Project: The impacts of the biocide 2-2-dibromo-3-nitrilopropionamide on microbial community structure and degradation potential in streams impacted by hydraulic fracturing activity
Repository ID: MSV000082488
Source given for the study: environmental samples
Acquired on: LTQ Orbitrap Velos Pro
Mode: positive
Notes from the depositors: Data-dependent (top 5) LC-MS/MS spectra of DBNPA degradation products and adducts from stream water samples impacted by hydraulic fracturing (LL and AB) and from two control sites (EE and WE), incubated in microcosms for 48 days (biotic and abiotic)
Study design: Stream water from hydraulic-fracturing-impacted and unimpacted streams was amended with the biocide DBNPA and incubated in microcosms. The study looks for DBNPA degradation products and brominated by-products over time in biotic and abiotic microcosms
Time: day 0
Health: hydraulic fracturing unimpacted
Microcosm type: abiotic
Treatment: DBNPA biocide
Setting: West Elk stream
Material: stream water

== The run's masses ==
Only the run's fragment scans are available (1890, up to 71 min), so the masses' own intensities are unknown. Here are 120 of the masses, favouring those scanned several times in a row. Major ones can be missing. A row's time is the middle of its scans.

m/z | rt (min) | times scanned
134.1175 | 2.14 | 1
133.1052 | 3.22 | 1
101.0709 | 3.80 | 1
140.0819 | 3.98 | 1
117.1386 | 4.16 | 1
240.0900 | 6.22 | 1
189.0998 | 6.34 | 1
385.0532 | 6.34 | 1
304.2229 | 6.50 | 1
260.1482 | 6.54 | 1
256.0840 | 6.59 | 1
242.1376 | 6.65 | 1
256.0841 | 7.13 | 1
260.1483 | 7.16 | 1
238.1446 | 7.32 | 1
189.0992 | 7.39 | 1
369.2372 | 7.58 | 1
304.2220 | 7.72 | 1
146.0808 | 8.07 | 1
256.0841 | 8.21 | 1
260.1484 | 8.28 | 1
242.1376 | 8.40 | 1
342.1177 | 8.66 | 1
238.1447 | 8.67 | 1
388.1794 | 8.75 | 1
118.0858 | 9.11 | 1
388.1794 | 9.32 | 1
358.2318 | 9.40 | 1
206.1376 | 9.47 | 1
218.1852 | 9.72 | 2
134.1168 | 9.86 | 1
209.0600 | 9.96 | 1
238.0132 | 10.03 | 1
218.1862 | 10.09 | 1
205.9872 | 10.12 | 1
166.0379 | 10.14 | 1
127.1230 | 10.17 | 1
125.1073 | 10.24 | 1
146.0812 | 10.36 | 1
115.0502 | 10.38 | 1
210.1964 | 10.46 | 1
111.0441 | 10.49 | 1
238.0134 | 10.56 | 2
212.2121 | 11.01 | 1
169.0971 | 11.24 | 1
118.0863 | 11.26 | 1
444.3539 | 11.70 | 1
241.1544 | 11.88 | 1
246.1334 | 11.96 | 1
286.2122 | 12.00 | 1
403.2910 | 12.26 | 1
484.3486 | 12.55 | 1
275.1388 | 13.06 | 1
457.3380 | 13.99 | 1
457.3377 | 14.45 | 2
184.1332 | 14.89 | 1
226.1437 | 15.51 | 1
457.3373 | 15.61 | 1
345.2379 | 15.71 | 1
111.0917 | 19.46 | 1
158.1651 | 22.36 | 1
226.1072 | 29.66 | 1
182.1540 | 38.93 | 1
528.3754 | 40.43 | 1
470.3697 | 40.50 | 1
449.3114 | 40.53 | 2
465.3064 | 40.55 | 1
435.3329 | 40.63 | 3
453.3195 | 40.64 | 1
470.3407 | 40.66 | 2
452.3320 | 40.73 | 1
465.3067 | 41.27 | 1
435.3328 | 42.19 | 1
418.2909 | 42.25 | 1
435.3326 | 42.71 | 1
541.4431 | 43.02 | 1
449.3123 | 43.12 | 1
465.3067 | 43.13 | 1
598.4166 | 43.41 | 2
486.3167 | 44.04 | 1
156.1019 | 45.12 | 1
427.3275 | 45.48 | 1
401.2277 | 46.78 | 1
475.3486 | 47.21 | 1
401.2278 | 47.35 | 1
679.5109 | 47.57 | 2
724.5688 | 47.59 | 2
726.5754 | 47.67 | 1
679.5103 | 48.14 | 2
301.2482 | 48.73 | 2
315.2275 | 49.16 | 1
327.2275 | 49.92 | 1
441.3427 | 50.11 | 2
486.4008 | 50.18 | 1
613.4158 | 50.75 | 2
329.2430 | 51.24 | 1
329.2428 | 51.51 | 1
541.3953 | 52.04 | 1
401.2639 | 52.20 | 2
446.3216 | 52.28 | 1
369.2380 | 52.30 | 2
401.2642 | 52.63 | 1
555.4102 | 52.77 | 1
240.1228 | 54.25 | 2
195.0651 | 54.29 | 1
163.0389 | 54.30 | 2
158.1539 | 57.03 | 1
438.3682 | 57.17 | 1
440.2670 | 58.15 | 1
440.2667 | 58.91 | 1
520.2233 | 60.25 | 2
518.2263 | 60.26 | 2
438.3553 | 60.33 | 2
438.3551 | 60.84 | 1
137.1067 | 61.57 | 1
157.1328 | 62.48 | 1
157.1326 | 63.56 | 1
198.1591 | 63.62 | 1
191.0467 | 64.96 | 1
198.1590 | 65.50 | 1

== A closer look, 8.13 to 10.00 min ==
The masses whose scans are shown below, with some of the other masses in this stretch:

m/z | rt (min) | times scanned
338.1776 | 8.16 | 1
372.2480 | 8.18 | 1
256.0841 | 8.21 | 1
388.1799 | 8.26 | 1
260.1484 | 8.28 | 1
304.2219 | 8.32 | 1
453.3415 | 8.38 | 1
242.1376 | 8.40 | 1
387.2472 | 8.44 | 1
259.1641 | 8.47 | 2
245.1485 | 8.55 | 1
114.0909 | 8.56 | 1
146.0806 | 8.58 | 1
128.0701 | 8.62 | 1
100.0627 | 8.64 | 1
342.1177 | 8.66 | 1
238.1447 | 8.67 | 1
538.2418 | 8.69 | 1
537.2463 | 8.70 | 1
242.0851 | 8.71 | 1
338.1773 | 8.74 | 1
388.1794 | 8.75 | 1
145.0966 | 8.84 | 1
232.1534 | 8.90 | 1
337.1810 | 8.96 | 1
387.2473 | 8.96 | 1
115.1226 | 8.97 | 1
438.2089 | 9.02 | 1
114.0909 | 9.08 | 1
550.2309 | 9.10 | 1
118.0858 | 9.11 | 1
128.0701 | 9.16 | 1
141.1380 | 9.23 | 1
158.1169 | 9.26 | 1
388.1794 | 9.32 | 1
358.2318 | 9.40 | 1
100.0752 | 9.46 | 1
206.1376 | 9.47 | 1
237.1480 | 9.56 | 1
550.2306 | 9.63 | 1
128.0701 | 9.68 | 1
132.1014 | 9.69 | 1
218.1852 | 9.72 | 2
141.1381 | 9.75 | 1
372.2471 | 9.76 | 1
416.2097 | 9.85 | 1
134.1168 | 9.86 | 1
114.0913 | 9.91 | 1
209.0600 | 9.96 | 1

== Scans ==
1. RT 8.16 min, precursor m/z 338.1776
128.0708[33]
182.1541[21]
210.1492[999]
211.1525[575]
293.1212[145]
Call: Formula candidates: C18H28NO3S+ 0.68. If right, neutral C18H27NO3S, [M+H]+. If C18H28NO3S+: fragments: 293.1212 C16H21O3S+, 211.1525 C13H23S+, 210.1492 C12H20NO2+. Precursor loses C2H7N to 293.1212.

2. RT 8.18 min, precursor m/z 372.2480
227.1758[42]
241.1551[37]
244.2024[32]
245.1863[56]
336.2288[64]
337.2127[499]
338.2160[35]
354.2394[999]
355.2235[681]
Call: C18H34N3O5+; most likely C18H33N3O5 as [M+H]+. No structure assigned. Estimated probability 0.78.
Peak formulas, by exact mass:
  227.1758 = C12H23N2O2+
  245.1863 = C12H25N2O3+
  336.2288 = C18H30N3O3+
  337.2127 = C18H29N2O4+
  354.2394 = C18H32N3O4+
  355.2235 = C18H31N2O5+

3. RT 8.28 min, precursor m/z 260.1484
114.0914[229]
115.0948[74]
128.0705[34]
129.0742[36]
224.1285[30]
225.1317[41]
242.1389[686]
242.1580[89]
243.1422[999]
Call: C12H22NO5+; most likely C12H21NO5 as [M+H]+. No structure assigned. Some main peaks are unassigned, so the spectrum may be mixed.

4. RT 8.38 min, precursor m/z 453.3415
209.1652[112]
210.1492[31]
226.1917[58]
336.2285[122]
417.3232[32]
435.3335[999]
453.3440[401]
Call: Tentatively O=C1CCCCC(=O)NCCCCCCNC(=O)CCCCC(=O)NCCCCCCN1 (C24H44N4O4, [M+H]+). Estimated probability 0.64.
Candidates for C24H44N4O4 [M+H]+, with the chance of each:
  O=C1CCCCC(=O)NCCCCCCNC(=O)CCCCC(=O)NCCCCCCN1 64%
  O=C1CCCCCNC(=O)CCCCCNC(=O)CCCCCNC(=O)CCCCCN1 8%
  none of these 28%
Peak formulas, by exact mass:
  209.1652 = C12H21N2O+
  226.1917 = C12H24N3O+
  336.2285 = C18H30N3O3+
  435.3335 = C24H43N4O3+
  453.3440 = C24H45N4O4+ precursor

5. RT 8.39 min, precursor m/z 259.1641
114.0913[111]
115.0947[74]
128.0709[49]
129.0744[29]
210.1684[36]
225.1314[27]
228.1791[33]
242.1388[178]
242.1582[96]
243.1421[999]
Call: The ion is C12H23N2O4+. A better scan would help confirm this. Some main peaks are unassigned, so the spectrum may be mixed.

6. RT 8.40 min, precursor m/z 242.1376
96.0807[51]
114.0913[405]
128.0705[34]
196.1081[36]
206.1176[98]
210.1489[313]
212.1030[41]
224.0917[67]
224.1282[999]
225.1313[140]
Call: The ion is C12H20NO4+. Possibly formed in the source. Estimated probability 0.98.
Peak formulas, by exact mass:
  96.0807 = C6H10N+
  114.0913 = C6H12NO+
  206.1176 = C12H16NO2+
  224.1282 = C12H18NO3+

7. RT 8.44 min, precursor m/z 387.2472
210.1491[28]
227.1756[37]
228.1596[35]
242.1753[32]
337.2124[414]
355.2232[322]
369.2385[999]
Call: C19H35N2O6+; most likely C19H34N2O6 as [M+H]+. No structure assigned. Estimated probability 0.99.
Candidates for C19H34N2O6 [M+H]+, with the chance of each:
  COC(=O)CCCCC(=O)NCCCCCCNC(=O)CCCCC(=O)O (in silico) 14%
  none of these 86%
Peak formulas, by exact mass:
  337.2124 = C18H29N2O4+
  355.2232 = C18H31N2O5+
  369.2385 = C19H33N2O5+

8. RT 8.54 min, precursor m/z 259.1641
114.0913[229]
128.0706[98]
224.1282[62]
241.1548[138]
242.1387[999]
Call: C12H23N2O4+; most likely C12H22N2O4 as [M+H]+. No structure assigned. Estimated probability 0.93.
Candidates for C12H22N2O4 [M+H]+, with the chance of each:
  NC(=O)CCCCC(=O)NCCCCCC(=O)O (in silico) 12%
  none of these 88%
Peak formulas, by exact mass:
  114.0913 = C6H12NO+
  128.0706 = C6H10NO2+
  224.1282 = C12H18NO3+
  241.1548 = C12H21N2O3+
  242.1387 = C12H20NO4+

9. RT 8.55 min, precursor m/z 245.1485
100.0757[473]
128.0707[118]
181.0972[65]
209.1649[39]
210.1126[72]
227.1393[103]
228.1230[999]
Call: The ion is C11H21N2O4+. Estimated probability 0.92.
Peak formulas, by exact mass:
  100.0757 = C5H10NO+
  128.0707 = C6H10NO2+
  181.0972 = C9H13N2O2+
  210.1126 = C11H16NO3+
  227.1393 = C11H19N2O3+
  228.1230 = C11H18NO4+

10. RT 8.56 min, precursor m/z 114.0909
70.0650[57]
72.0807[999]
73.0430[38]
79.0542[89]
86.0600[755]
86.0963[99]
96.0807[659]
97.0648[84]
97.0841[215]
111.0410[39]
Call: The ion is C6H12NO+. Estimated probability 1.00.
Peak formulas, by exact mass:
  70.0650 = C4H8N+
  72.0807 = C4H10N+
  79.0542 = C6H7+
  86.0600 = C4H8NO+
  86.0963 = C5H12N+
  96.0807 = C6H10N+
  97.0648 = C6H9O+

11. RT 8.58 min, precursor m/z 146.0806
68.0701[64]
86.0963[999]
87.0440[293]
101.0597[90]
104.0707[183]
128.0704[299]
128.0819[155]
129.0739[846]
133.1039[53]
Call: C6H12NO3+; most likely C6H11NO3 as [M+H]+. No structure assigned. Estimated probability 0.94.
Peak formulas, by exact mass:
  87.0440 = C4H7O2+
  101.0597 = C5H9O2+
  104.0707 = C4H10NO2+
  128.0704 = C6H10NO2+

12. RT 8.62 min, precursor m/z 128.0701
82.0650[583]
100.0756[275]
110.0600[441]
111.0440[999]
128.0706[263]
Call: The ion is C6H10NO2+. Estimated probability 1.00.
Peak formulas, by exact mass:
  82.0650 = C5H8N+
  100.0756 = C5H10NO+
  110.0600 = C6H8NO+
  111.0440 = C6H7O2+
  128.0706 = C6H10NO2+ precursor

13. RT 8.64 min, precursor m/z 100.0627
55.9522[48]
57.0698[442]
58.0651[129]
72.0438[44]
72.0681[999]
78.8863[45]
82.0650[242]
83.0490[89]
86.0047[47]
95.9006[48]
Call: Precursor loses CO to 72.0681. Fragments with one fitting formula: 58.0651 C3H8N+.

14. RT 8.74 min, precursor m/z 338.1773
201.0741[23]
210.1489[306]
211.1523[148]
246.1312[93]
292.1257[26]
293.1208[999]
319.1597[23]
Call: Formula candidates: C18H28NO3S+ 0.26. Precursor loses C2H7N to 293.1208.

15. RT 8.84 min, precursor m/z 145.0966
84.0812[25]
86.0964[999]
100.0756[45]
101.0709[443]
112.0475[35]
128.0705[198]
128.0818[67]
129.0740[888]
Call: C6H13N2O2+; most likely C6H12N2O2 as [M+H]+. No structure assigned. Estimated probability 0.90.
Candidates for C6H12N2O2 [M+H]+, with the chance of each:
  Adipamide, NC(=O)CCCCC(N)=O 39%
  2-amino-N-oxohexanamide, CCCCC(N)C(=O)N=O 4%
  none of these 57%
Peak formulas, by exact mass:
  86.0964 = C5H12N+
  100.0756 = C5H10NO+
  101.0709 = C4H9N2O+
  128.0705 = C6H10NO2+

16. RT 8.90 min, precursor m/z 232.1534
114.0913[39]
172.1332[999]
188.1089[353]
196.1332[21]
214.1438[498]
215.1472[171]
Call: Tentative composition C11H22NO4+. This spectrum alone may not be enough to confirm it. Estimated probability 0.56.
Peak formulas, by exact mass:
  172.1332 = C9H18NO2+
  214.1438 = C11H20NO3+

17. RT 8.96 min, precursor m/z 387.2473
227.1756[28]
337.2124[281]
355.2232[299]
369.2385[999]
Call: C19H35N2O6+; most likely C19H34N2O6 as [M+H]+. No structure assigned. Estimated probability 0.99.
Candidates for C19H34N2O6 [M+H]+, with the chance of each:
  COC(=O)CCCCC(=O)NCCCCCCNC(=O)CCCCC(=O)O (in silico) 14%
  none of these 86%
Peak formulas, by exact mass:
  337.2124 = C18H29N2O4+
  355.2232 = C18H31N2O5+
  369.2385 = C19H33N2O5+

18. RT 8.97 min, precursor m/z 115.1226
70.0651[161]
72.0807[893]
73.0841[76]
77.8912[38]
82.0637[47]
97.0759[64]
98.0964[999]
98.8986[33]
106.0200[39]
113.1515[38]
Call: The ion is C6H15N2+. Estimated probability 1.00.
Peak formulas, by exact mass:
  70.0651 = C4H8N+
  72.0807 = C4H10N+
  98.0964 = C6H12N+

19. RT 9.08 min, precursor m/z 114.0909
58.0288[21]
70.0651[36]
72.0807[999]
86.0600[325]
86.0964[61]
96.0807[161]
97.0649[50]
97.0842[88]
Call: The ion is C6H12NO+. Estimated probability 1.00.
Peak formulas, by exact mass:
  72.0807 = C4H10N+
  86.0600 = C4H8NO+
  86.0964 = C5H12N+
  96.0807 = C6H10N+
  97.0649 = C6H9O+

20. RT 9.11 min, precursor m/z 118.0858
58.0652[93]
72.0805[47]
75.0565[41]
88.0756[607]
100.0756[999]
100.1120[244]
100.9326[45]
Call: The ion is C5H12NO2+. Estimated probability 1.00.
Peak formulas, by exact mass:
  58.0652 = C3H8N+
  72.0805 = C4H10N+
  88.0756 = C4H10NO+
  100.0756 = C5H10NO+

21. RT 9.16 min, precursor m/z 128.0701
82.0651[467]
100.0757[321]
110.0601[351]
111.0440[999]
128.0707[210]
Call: The ion is C6H10NO2+. Estimated probability 1.00.
Peak formulas, by exact mass:
  82.0651 = C5H8N+
  100.0757 = C5H10NO+
  110.0601 = C6H8NO+
  111.0440 = C6H7O2+
  128.0707 = C6H10NO2+ precursor

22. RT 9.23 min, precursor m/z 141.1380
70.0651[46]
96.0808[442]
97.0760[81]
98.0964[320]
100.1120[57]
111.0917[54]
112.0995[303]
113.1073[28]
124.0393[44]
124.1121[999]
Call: C8H17N2+; most likely C8H16N2 as [M+H]+. No structure assigned. Estimated probability 0.98.
Peak formulas, by exact mass:
  70.0651 = C4H8N+
  96.0808 = C6H10N+
  97.0760 = C5H9N2+
  98.0964 = C6H12N+
  100.1120 = C6H14N+
  111.0917 = C6H11N2+
  124.1121 = C8H14N+

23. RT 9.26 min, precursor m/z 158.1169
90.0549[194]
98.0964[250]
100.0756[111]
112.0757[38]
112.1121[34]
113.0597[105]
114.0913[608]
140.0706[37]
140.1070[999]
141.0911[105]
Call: C8H16NO2+; most likely C8H15NO2 as [M+H]+. No structure assigned. Estimated probability 0.85.
Peak formulas, by exact mass:
  90.0549 = C3H8NO2+
  98.0964 = C6H12N+
  100.0756 = C5H10NO+
  113.0597 = C6H9O2+
  114.0913 = C6H12NO+
  140.1070 = C8H14NO+
  141.0911 = C8H13O2+

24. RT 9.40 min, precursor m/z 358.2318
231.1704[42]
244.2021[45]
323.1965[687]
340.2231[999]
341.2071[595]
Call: C17H32N3O5+; most likely C17H31N3O5 as [M+H]+. No structure assigned. Estimated probability 0.87.
Peak formulas, by exact mass:
  231.1704 = C11H23N2O3+
  244.2021 = C12H26N3O2+
  323.1965 = C17H27N2O4+
  340.2231 = C17H30N3O4+
  341.2071 = C17H29N2O5+

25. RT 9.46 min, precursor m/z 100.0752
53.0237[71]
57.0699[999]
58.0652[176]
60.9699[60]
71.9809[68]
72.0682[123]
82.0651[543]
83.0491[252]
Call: The ion is C5H10NO+. Estimated probability 0.99.
Peak formulas, by exact mass:
  57.0699 = C4H9+
  58.0652 = C3H8N+
  82.0651 = C5H8N+
  83.0491 = C5H7O+

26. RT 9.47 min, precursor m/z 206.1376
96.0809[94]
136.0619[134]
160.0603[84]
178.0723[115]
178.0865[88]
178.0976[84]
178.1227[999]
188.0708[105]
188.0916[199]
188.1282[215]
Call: Precursor loses H2O to 188.1282.

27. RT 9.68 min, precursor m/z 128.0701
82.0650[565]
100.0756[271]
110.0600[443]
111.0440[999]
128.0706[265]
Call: The ion is C6H10NO2+. Estimated probability 1.00.
Peak formulas, by exact mass:
  82.0650 = C5H8N+
  100.0756 = C5H10NO+
  110.0600 = C6H8NO+
  111.0440 = C6H7O2+
  128.0706 = C6H10NO2+ precursor

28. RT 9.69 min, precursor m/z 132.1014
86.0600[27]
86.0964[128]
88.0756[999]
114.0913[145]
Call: C6H14NO2+; most likely C6H13NO2 as [M+H]+. No structure assigned. Estimated probability 0.86.
Peak formulas, by exact mass:
  86.0964 = C5H12N+
  88.0756 = C4H10NO+
  114.0913 = C6H12NO+

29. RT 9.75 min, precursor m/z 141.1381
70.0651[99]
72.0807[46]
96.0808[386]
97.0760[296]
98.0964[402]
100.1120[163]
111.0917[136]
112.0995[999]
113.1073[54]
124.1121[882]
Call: C8H17N2+; most likely C8H16N2 as [M+H]+. No structure assigned. Estimated probability 0.98.
Peak formulas, by exact mass:
  70.0651 = C4H8N+
  72.0807 = C4H10N+
  96.0808 = C6H10N+
  97.0760 = C5H9N2+
  98.0964 = C6H12N+
  100.1120 = C6H14N+
  111.0917 = C6H11N2+
  113.1073 = C6H13N2+
  124.1121 = C8H14N+

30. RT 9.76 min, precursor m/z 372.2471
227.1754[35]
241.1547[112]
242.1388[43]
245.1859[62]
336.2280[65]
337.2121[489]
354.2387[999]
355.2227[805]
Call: C18H34N3O5+; most likely C18H33N3O5 as [M+H]+. No structure assigned. Estimated probability 0.78.
Peak formulas, by exact mass:
  241.1547 = C12H21N2O3+
  242.1388 = C12H20NO4+
  245.1859 = C12H25N2O3+
  336.2280 = C18H30N3O3+
  337.2121 = C18H29N2O4+
  354.2387 = C18H32N3O4+
  355.2227 = C18H31N2O5+

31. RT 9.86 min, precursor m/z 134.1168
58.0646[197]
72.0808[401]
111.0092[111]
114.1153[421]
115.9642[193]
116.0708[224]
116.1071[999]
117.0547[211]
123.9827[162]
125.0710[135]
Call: C6H16NO2+; most likely C6H15NO2 as [M+H]+. No structure assigned. Estimated probability 0.89.
Peak formulas, by exact mass:
  58.0646 = C3H8N+
  72.0808 = C4H10N+
  116.1071 = C6H14NO+

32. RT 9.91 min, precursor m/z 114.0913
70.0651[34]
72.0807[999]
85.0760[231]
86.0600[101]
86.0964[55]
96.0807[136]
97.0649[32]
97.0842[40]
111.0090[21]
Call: The ion is C6H12NO+. Estimated probability 1.00.
Peak formulas, by exact mass:
  72.0807 = C4H10N+
  86.0600 = C4H8NO+
  86.0964 = C5H12N+
  96.0807 = C6H10N+

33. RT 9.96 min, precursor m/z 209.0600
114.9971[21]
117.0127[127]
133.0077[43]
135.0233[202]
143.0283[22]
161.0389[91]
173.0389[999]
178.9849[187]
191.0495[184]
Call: Formula candidates: C14H9O2+ 0.86; C6H13N2O4S+ 0.12. Precursor loses H2O to 191.0495, 2 H2O to 173.0389.

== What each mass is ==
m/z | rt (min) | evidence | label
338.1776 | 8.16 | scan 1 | no label
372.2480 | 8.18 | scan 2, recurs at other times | probably C18H33N3O5 [M+H]+ (perhaps background, or a peak's tail)
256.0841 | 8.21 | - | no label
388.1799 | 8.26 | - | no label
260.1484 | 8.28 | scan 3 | probably C12H21NO5 [M+H]+ (the spectrum may be mixed)
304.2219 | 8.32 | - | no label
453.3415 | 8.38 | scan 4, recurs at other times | tentatively O=C1CCCCC(=O)NCCCCCCNC(=O)CCCCC(=O)NCCCCCCN1, C24H44N4O4 [M+H]+, usually a lab contaminant (perhaps background, or a peak's tail)
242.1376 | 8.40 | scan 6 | C12H20NO4+
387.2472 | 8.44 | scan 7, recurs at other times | probably C19H34N2O6 [M+H]+ (perhaps background, or a peak's tail)
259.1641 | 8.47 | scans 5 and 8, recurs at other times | probably C12H22N2O4 [M+H]+ (perhaps background, or a peak's tail)
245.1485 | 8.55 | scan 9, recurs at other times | C11H21N2O4+ (perhaps background, or a peak's tail)
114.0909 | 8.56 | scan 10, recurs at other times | C6H12NO+ (perhaps background, or a peak's tail)
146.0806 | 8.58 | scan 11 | probably C6H11NO3 [M+H]+
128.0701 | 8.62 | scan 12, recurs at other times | C6H10NO2+ (perhaps background, or a peak's tail)
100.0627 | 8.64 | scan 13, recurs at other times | no label (perhaps background, or a peak's tail)
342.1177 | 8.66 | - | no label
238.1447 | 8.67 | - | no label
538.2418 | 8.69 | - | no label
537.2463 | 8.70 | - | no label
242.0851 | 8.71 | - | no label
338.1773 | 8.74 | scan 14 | no label
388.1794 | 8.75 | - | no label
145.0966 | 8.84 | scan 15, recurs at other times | probably C6H12N2O2 [M+H]+ (perhaps background, or a peak's tail)
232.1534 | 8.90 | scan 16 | tentatively C11H22NO4+
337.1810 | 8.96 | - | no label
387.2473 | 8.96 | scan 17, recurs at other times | probably C19H34N2O6 [M+H]+ (perhaps background, or a peak's tail)
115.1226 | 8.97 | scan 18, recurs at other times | C6H15N2+ (perhaps background, or a peak's tail)
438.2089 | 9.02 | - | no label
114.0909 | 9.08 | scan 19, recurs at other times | C6H12NO+ (perhaps background, or a peak's tail)
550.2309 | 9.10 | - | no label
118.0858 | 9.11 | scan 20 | C5H12NO2+
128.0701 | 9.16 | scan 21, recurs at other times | C6H10NO2+ (perhaps background, or a peak's tail)
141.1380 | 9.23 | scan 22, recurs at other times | probably C8H16N2 [M+H]+ (perhaps background, or a peak's tail)
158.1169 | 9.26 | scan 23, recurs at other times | probably C8H15NO2 [M+H]+ (perhaps background, or a peak's tail)
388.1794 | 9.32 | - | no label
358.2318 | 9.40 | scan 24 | probably C17H31N3O5 [M+H]+
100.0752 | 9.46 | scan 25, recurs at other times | C5H10NO+ (perhaps background, or a peak's tail)
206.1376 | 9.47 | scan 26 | no label
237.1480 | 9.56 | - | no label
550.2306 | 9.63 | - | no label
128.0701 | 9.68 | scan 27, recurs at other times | C6H10NO2+ (perhaps background, or a peak's tail)
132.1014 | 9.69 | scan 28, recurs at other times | probably C6H13NO2 [M+H]+ (perhaps background, or a peak's tail)
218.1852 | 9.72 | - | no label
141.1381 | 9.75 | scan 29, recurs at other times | probably C8H16N2 [M+H]+ (perhaps background, or a peak's tail)
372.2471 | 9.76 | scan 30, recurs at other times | probably C18H33N3O5 [M+H]+ (perhaps background, or a peak's tail)
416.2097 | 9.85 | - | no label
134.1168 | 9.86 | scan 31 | probably C6H15NO2 [M+H]+
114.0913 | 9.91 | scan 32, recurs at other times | C6H12NO+ (perhaps background, or a peak's tail)
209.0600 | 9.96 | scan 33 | no label